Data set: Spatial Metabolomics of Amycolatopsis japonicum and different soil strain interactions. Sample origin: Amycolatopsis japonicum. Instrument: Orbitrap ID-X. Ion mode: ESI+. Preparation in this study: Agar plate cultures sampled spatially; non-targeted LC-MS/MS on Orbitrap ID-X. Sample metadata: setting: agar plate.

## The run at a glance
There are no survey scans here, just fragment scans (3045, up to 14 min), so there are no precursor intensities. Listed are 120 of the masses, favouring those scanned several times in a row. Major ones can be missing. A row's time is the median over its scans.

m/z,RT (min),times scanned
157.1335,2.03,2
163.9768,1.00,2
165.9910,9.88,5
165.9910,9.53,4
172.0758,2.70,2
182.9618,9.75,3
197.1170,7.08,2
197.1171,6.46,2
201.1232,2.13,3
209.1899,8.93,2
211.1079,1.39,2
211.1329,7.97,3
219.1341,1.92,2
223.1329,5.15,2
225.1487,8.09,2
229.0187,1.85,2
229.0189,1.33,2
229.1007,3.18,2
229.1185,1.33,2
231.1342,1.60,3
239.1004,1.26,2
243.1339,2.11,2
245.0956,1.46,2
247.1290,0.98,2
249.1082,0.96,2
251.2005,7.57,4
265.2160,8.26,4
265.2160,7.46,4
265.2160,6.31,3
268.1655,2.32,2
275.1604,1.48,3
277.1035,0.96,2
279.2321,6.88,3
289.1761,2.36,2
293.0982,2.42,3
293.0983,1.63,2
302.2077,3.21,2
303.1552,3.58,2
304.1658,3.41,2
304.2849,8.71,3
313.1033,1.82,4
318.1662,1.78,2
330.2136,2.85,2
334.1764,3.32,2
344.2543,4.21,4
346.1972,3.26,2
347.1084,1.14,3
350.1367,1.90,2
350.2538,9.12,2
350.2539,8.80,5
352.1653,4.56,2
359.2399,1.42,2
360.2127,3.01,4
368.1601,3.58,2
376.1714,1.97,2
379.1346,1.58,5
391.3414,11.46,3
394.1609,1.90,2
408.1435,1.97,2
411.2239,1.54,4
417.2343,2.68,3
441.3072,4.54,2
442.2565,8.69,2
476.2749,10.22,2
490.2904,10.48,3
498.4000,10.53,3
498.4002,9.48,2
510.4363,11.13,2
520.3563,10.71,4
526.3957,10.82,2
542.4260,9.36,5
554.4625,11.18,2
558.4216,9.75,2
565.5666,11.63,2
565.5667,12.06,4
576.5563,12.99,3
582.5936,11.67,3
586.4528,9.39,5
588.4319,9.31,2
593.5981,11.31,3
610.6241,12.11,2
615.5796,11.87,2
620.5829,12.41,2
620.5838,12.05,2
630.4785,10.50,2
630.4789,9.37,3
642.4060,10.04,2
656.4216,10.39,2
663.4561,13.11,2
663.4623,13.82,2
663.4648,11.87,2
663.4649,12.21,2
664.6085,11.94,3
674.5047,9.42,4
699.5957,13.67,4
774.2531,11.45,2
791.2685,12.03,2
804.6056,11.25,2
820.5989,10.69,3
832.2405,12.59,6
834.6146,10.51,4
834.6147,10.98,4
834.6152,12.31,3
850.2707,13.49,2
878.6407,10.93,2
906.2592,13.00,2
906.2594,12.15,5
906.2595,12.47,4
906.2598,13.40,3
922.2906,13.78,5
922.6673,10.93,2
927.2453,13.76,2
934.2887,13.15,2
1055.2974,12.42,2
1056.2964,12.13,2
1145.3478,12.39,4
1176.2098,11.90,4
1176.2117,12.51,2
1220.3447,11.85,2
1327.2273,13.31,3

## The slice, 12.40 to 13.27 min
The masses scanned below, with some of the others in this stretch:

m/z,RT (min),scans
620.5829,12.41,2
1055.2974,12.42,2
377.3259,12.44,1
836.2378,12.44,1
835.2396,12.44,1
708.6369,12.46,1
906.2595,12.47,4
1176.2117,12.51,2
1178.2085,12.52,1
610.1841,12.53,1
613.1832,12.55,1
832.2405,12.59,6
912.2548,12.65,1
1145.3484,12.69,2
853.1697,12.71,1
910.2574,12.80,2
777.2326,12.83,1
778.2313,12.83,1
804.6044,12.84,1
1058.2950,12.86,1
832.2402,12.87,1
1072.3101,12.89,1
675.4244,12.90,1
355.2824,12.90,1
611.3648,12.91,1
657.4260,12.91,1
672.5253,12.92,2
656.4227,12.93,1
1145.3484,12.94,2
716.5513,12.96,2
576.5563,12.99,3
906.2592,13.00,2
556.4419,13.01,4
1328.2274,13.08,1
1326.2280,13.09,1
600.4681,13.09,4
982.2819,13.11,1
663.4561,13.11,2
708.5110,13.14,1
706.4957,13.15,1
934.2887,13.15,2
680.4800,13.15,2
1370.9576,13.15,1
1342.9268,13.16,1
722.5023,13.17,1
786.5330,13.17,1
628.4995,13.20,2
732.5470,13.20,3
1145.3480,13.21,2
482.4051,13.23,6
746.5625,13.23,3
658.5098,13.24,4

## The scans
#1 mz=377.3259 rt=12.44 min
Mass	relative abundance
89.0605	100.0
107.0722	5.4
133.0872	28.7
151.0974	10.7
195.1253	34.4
Ion formula C21H45O5+; adduct and structure open. This scan alone may not settle the call.

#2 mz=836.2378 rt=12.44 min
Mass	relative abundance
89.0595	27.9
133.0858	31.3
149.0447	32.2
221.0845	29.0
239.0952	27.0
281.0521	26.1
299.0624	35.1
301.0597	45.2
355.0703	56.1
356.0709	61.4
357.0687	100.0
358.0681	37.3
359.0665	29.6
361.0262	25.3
Fragments with one fitting formula: 133.0858 C6H13O3+, 89.0595 C4H9O2+. Possible markers: 133.0858 (polyethylene glycol unit), 89.0595 (polyethylene glycol unit).

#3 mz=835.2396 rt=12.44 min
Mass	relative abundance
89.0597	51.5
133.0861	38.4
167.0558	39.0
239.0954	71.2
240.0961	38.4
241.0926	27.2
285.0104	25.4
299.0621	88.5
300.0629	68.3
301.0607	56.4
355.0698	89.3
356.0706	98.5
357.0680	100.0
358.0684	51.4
Fragments with one fitting formula: 167.0558 C6H7N4O2+, 133.0861 C6H13O3+, 89.0597 C4H9O2+. Possible markers: 133.0861 (polyethylene glycol unit), 89.0597 (polyethylene glycol unit).

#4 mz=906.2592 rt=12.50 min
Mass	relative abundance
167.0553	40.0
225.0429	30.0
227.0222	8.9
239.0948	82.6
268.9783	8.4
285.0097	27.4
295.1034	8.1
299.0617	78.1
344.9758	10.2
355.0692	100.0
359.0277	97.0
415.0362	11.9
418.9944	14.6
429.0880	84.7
Reads as siloxane background ion. Estimated probability 0.95.

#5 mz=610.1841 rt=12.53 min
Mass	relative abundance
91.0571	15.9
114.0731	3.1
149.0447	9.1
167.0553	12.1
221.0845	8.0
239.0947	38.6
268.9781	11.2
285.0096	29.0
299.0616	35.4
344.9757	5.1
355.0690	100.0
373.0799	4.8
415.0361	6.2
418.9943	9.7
Reads as siloxane background ion. Estimated probability 0.95.

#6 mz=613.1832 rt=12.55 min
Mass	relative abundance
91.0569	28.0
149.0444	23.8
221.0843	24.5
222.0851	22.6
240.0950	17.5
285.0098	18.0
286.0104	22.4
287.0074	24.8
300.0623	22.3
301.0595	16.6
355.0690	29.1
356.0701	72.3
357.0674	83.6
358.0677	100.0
Fragments with one fitting formula: 149.0444 C5H9O5+.

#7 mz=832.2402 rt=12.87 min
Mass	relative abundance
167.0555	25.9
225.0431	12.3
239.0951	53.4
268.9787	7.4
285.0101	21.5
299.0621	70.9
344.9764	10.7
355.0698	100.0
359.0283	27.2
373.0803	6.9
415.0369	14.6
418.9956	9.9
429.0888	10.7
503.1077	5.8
Reads as siloxane background ion. Estimated probability 0.95.

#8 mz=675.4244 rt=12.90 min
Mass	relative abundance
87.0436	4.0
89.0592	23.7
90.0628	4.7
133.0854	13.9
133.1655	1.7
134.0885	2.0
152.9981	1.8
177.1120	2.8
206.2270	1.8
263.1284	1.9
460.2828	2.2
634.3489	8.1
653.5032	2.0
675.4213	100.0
Fragments with one fitting formula: 133.0854 C6H13O3+, 89.0592 C4H9O2+, 87.0436 C4H7O2+. Possible markers: 133.0854 (polyethylene glycol unit), 89.0592 (polyethylene glycol unit).

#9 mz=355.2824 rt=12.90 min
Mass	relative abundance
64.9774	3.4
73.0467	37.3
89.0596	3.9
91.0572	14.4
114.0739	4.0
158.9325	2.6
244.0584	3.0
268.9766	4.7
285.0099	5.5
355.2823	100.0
Reads as siloxane background ion. Estimated probability 0.95.

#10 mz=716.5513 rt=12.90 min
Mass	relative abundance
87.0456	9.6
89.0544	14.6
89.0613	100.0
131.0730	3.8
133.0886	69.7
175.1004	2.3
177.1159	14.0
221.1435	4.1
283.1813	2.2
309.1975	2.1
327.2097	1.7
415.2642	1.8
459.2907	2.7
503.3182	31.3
Ion formula probably C36H78NO12+. This scan alone may not settle the call. Some main peaks are unassigned, so the spectrum may be mixed.

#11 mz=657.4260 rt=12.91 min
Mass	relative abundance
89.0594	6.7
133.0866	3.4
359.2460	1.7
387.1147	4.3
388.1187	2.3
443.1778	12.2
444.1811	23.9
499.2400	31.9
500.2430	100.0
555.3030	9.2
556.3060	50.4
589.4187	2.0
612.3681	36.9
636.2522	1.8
Candidate ion formulas, none certain: C41H57N2O5+ 0.27. Neutral losses: C2H7N to 612.3681. Fragments with one fitting formula: 89.0594 C4H9O2+.

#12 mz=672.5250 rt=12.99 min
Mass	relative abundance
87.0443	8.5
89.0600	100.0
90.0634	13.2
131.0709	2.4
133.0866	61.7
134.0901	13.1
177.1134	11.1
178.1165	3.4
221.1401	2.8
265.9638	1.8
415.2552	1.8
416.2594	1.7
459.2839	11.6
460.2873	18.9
Ion formula probably C34H74NO11+. The call may need more than this one scan. Estimated probability 0.65.
Candidates for C34H70O11 [M+NH4]+, with the chance of each: CCCCCCCCCCCCCCOCCOCCOCCOCCOCCOCCOCCOCCOCCOCCO, p=22% | not listed, p=78%
Peak assignments: 87.0443 C4H7O2+ | 89.0600 C4H9O2+ | 133.0866 C6H13O3+

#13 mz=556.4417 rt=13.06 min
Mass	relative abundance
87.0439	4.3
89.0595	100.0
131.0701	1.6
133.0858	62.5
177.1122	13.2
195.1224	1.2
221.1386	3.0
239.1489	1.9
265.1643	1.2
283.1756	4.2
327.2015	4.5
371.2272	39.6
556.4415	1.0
Likely Octaethylene glycol monododecyl ether, CCCCCCCCCCCCOCCOCCOCCOCCOCCOCCOCCOCCO or a close isomer (C28H58O9, [M+NH4]+). Estimated probability 0.71. Likely class: Organooxygen compounds.
Peak assignments: 87.0439 C4H7O2+ | 89.0595 C4H9O2+ | 133.0858 C6H13O3+ | 177.1122 C8H17O4+ | 283.1756 C12H27O7+ | 327.2015 C14H31O8+ | 371.2272 C16H35O9+ | 556.4415 C28H62NO9+ precursor

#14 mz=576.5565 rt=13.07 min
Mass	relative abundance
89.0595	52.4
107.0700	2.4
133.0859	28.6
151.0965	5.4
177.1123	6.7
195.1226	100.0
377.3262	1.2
Ion C34H74NO5+, likely [M+NH4]+ of C34H70O5; structure open. Estimated probability 0.87.
Candidates for C34H70O5 [M+NH4]+, with the chance of each: CCCCCCCCCCCCCCCCCCCCCCCCCCOCCOCCOCCOCCO (in silico), p=17% | CCCCCCCCCCCCCOCCOCCOCCOCCOCCCCCCCCCCCCC, p=7% | not listed, p=76%
Peak assignments: 151.0965 C6H15O4+ | 195.1226 C8H19O5+

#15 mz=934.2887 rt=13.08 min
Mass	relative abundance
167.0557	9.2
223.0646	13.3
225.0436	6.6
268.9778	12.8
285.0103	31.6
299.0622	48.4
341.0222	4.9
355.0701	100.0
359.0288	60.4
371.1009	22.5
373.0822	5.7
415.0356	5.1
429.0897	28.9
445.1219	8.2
Reads as siloxane background ion. Estimated probability 0.95.

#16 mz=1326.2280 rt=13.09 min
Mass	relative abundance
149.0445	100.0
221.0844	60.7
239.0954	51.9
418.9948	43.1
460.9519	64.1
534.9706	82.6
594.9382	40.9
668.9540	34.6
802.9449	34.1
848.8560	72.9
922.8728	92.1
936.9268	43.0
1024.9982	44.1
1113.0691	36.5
Fragments with one fitting formula: 149.0445 C5H9O5+.

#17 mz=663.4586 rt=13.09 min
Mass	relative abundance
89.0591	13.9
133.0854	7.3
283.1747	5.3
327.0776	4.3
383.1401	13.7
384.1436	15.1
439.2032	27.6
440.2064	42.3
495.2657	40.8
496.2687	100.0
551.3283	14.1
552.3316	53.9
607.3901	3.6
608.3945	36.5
Fragments with one fitting formula: 133.0854 C6H13O3+, 89.0591 C4H9O2+.

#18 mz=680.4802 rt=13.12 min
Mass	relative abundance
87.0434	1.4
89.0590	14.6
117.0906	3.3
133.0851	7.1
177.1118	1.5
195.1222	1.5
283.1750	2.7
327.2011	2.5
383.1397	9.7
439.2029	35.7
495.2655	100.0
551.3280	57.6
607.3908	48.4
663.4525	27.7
Tentatively Tris(2,4-di-tert-butylphenyl)phosphate, CC(C)(C)c1ccc(OP(=O)(Oc2ccc(C(C)(C)C)cc2C(C)(C)C)Oc2ccc(C(C)(C)C)cc2C(C)(C)C)c(C(C)(C)C)c1 (C42H63O4P, [M+NH4]+). Estimated probability 0.62.
Candidates for C42H63O4P [M+NH4]+, with the chance of each: Tris(2,4-di-tert-butylphenyl)phosphate, CC(C)(C)c1ccc(OP(=O)(Oc2ccc(C(C)(C)C)cc2C(C)(C)C)Oc2ccc(C(C)(C)C)cc2C(C)(C)C)c(C(C)(C)C)c1, p=62% | not listed, p=38%
Peak assignments: 383.1397 C22H24O4P+ | 439.2029 C26H32O4P+ | 495.2655 C30H40O4P+ | 551.3280 C34H48O4P+ | 607.3908 C38H56O4P+ (loss of C4H11N) | 663.4525 C42H64O4P+ (loss of NH3)

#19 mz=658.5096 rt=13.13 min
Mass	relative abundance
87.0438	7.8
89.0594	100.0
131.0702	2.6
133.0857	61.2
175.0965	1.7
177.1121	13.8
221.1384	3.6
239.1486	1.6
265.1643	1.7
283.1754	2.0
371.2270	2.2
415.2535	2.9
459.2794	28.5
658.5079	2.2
Ion C33H72NO11+, likely [M+NH4]+ of C33H68O11; structure open. Estimated probability 0.78. Likely class: Organooxygen compounds.
Candidates for C33H68O11 [M+NH4]+, with the chance of each: C13-Alcohol-10-ethoxylate, CCCCCCCCCCCCCOCCOCCOCCOCCOCCOCCOCCOCCOCCOCCO, p=23% | CCCCCCCCCCCC(C)OCCOCCOCCOCCOCCOCCOCCOCCOCCOCCO, p=20% | CC(C)CCCCCCCCCCOCCOCCOCCOCCOCCOCCOCCOCCOCCOCCO, p=5% | not listed, p=52%
Peak assignments: 87.0438 C4H7O2+ | 89.0594 C4H9O2+ | 133.0857 C6H13O3+ | 177.1121 C8H17O4+ | 459.2794 C20H43O11+ | 658.5079 C33H72NO11+ precursor

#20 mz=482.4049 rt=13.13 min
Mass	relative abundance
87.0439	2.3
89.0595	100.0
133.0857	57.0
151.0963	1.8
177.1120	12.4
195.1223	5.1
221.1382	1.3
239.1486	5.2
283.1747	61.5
Ion C25H56NO7+, likely [M+NH4]+ of C25H52O7; structure open. Estimated probability 0.89.
Candidates for C25H52O7 [M+NH4]+, with the chance of each: CCCCCCCCCCCCCOCCOCCOCCOCCOCCOCCO, p=27% | CCCCCCCCCCCC(C)OCCOCCOCCOCCOCCOCCO (in silico), p=8% | not listed, p=65%
Peak assignments: 195.1223 C8H19O5+ | 239.1486 C10H23O6+ | 283.1747 C12H27O7+

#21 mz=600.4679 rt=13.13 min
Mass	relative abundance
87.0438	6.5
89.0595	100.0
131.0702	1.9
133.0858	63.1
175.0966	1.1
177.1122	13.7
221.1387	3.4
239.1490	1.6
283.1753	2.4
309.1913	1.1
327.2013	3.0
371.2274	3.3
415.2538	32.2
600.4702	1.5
Likely Polidocanol, CCCCCCCCCCCCOCCOCCOCCOCCOCCOCCOCCOCCOCCO or a close isomer (C30H62O10, [M+NH4]+). Estimated probability 0.86.
Peak assignments: 87.0438 C4H7O2+ | 89.0595 C4H9O2+ | 133.0858 C6H13O3+ | 177.1122 C8H17O4+ | 415.2538 C18H39O10+ | 600.4702 C30H66NO10+ precursor

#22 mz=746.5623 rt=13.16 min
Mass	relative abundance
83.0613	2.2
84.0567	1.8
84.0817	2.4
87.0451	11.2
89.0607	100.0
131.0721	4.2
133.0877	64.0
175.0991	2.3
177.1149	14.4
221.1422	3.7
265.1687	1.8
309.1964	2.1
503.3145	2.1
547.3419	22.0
Ion formula probably C37H80NO13+.

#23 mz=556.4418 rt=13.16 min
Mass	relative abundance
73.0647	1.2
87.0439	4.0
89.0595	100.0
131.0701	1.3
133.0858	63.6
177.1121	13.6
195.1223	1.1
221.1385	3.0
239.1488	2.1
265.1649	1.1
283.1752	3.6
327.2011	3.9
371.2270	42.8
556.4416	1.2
Likely Octaethylene glycol monododecyl ether, CCCCCCCCCCCCOCCOCCOCCOCCOCCOCCOCCOCCO or a close isomer (C28H58O9, [M+NH4]+). Estimated probability 0.75.
Peak assignments: 87.0439 C4H7O2+ | 89.0595 C4H9O2+ | 133.0858 C6H13O3+ | 177.1121 C8H17O4+ | 371.2270 C16H35O9+ | 556.4416 C28H62NO9+ precursor

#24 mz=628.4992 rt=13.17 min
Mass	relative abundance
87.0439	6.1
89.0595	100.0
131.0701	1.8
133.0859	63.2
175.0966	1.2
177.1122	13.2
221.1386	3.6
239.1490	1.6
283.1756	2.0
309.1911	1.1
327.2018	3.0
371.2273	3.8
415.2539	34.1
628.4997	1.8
Tentatively CCCCCCCCCCCCCCOCCOCCOCCOCCOCCOCCOCCOCCOCCO or a related isomer (C32H66O10, [M+NH4]+). Estimated probability 0.66.
Peak assignments: 87.0439 C4H7O2+ | 89.0595 C4H9O2+ | 133.0859 C6H13O3+ | 177.1122 C8H17O4+ | 415.2539 C18H39O10+ | 628.4997 C32H70NO10+ precursor

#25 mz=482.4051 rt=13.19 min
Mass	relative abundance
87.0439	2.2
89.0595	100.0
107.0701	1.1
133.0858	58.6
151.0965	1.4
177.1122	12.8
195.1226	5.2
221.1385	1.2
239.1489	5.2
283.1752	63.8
Ion C25H56NO7+, likely [M+NH4]+ of C25H52O7; structure open. Estimated probability 0.89. Likely class: Organooxygen compounds.
Candidates for C25H52O7 [M+NH4]+, with the chance of each: CCCCCCCCCCCCCOCCOCCOCCOCCOCCOCCO, p=27% | CCCCCCCCCCCC(C)OCCOCCOCCOCCOCCOCCO (in silico), p=8% | not listed, p=65%
Peak assignments: 195.1226 C8H19O5+ | 239.1489 C10H23O6+ | 283.1752 C12H27O7+

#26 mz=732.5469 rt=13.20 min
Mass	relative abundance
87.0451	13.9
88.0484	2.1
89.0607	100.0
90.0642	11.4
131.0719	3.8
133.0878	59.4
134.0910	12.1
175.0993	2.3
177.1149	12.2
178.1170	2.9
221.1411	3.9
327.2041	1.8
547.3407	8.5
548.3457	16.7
Ion formula probably C36H78NO13+.

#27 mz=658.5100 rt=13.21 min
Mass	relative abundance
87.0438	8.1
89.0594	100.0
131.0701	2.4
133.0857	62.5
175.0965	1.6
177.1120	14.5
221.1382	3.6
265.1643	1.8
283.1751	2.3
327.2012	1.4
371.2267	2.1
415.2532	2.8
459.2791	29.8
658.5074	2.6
Ion C33H72NO11+, likely [M+NH4]+ of C33H68O11; structure open. Estimated probability 0.78.
Candidates for C33H68O11 [M+NH4]+, with the chance of each: C13-Alcohol-10-ethoxylate, CCCCCCCCCCCCCOCCOCCOCCOCCOCCOCCOCCOCCOCCOCCO, p=23% | CCCCCCCCCCCC(C)OCCOCCOCCOCCOCCOCCOCCOCCOCCOCCO, p=20% | CC(C)CCCCCCCCCCOCCOCCOCCOCCOCCOCCOCCOCCOCCOCCO, p=5% | not listed, p=52%
Peak assignments: 87.0438 C4H7O2+ | 89.0594 C4H9O2+ | 133.0857 C6H13O3+ | 177.1120 C8H17O4+ | 459.2791 C20H43O11+ | 658.5074 C33H72NO11+ precursor

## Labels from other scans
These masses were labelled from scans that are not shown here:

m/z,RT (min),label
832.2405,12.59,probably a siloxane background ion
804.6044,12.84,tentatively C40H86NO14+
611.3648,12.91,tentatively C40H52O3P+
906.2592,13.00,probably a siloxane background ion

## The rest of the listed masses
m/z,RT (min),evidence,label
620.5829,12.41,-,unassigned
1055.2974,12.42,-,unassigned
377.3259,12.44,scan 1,probably C21H45O5+
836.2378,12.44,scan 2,unassigned
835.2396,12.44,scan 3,unassigned
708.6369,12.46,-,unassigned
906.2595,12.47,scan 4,probably a siloxane background ion
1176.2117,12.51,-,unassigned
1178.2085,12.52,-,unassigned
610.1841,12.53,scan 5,probably a siloxane background ion
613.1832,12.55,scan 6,unassigned
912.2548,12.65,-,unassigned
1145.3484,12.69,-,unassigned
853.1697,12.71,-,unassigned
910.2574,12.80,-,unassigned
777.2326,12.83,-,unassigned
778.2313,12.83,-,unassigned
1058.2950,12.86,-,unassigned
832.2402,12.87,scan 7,probably a siloxane background ion
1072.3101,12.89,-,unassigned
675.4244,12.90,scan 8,unassigned
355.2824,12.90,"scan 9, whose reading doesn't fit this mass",unassigned
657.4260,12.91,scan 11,unassigned
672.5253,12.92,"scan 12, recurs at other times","tentatively C34H74NO11+ (perhaps background, or a peak's tail)"
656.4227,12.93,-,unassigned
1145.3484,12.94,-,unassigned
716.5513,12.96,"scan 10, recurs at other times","tentatively C36H78NO12+ (the spectrum may be mixed) (perhaps background, or a peak's tail)"
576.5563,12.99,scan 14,probably C34H70O5 [M+NH4]+
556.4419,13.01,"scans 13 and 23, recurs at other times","likely Octaethylene glycol monododecyl ether or an isomer, C28H58O9 [M+NH4]+, usually a lab contaminant (perhaps background, or a peak's tail)"
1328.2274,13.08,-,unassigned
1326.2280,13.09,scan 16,unassigned
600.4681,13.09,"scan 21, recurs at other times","likely Polidocanol or an isomer, C30H62O10 [M+NH4]+, usually a lab contaminant (perhaps background, or a peak's tail)"
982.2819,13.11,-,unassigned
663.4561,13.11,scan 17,unassigned
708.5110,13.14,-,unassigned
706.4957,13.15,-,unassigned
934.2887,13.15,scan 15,probably a siloxane background ion
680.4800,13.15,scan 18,"tentatively Tris(2,4-di-tert-butylphenyl)phosphate, C42H63O4P [M+NH4]+, usually a lab contaminant"
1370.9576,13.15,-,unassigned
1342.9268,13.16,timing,"probably [2M+NH4]+ of the molecule that gives 680.4800 (tentatively Tris(2,4-di-tert-butylphenyl)phosphate), usually a lab contaminant"
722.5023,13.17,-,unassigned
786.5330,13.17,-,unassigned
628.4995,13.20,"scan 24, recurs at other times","tentatively CCCCCCCCCCCCCCOCCOCCOCCOCCOCCOCCOCCOCCOCCO or an isomer, C32H66O10 [M+NH4]+, usually a lab contaminant (perhaps background, or a peak's tail)"
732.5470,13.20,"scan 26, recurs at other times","tentatively C36H78NO13+ (perhaps background, or a peak's tail)"
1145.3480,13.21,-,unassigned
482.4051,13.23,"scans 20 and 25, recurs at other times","probably C25H52O7 [M+NH4]+ (perhaps background, or a peak's tail)"
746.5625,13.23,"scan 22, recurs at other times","tentatively C37H80NO13+ (perhaps background, or a peak's tail)"
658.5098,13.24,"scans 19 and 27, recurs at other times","probably C33H68O11 [M+NH4]+ (perhaps background, or a peak's tail)"

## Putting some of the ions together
- At 13.15 min, 2 masses probably come from one molecule, tentatively Tris(2,4-di-tert-butylphenyl)phosphate (C42H63O4P), usually a lab contaminant: 680.4800 [M+NH4]+ and 1342.9268 [2M+NH4]+.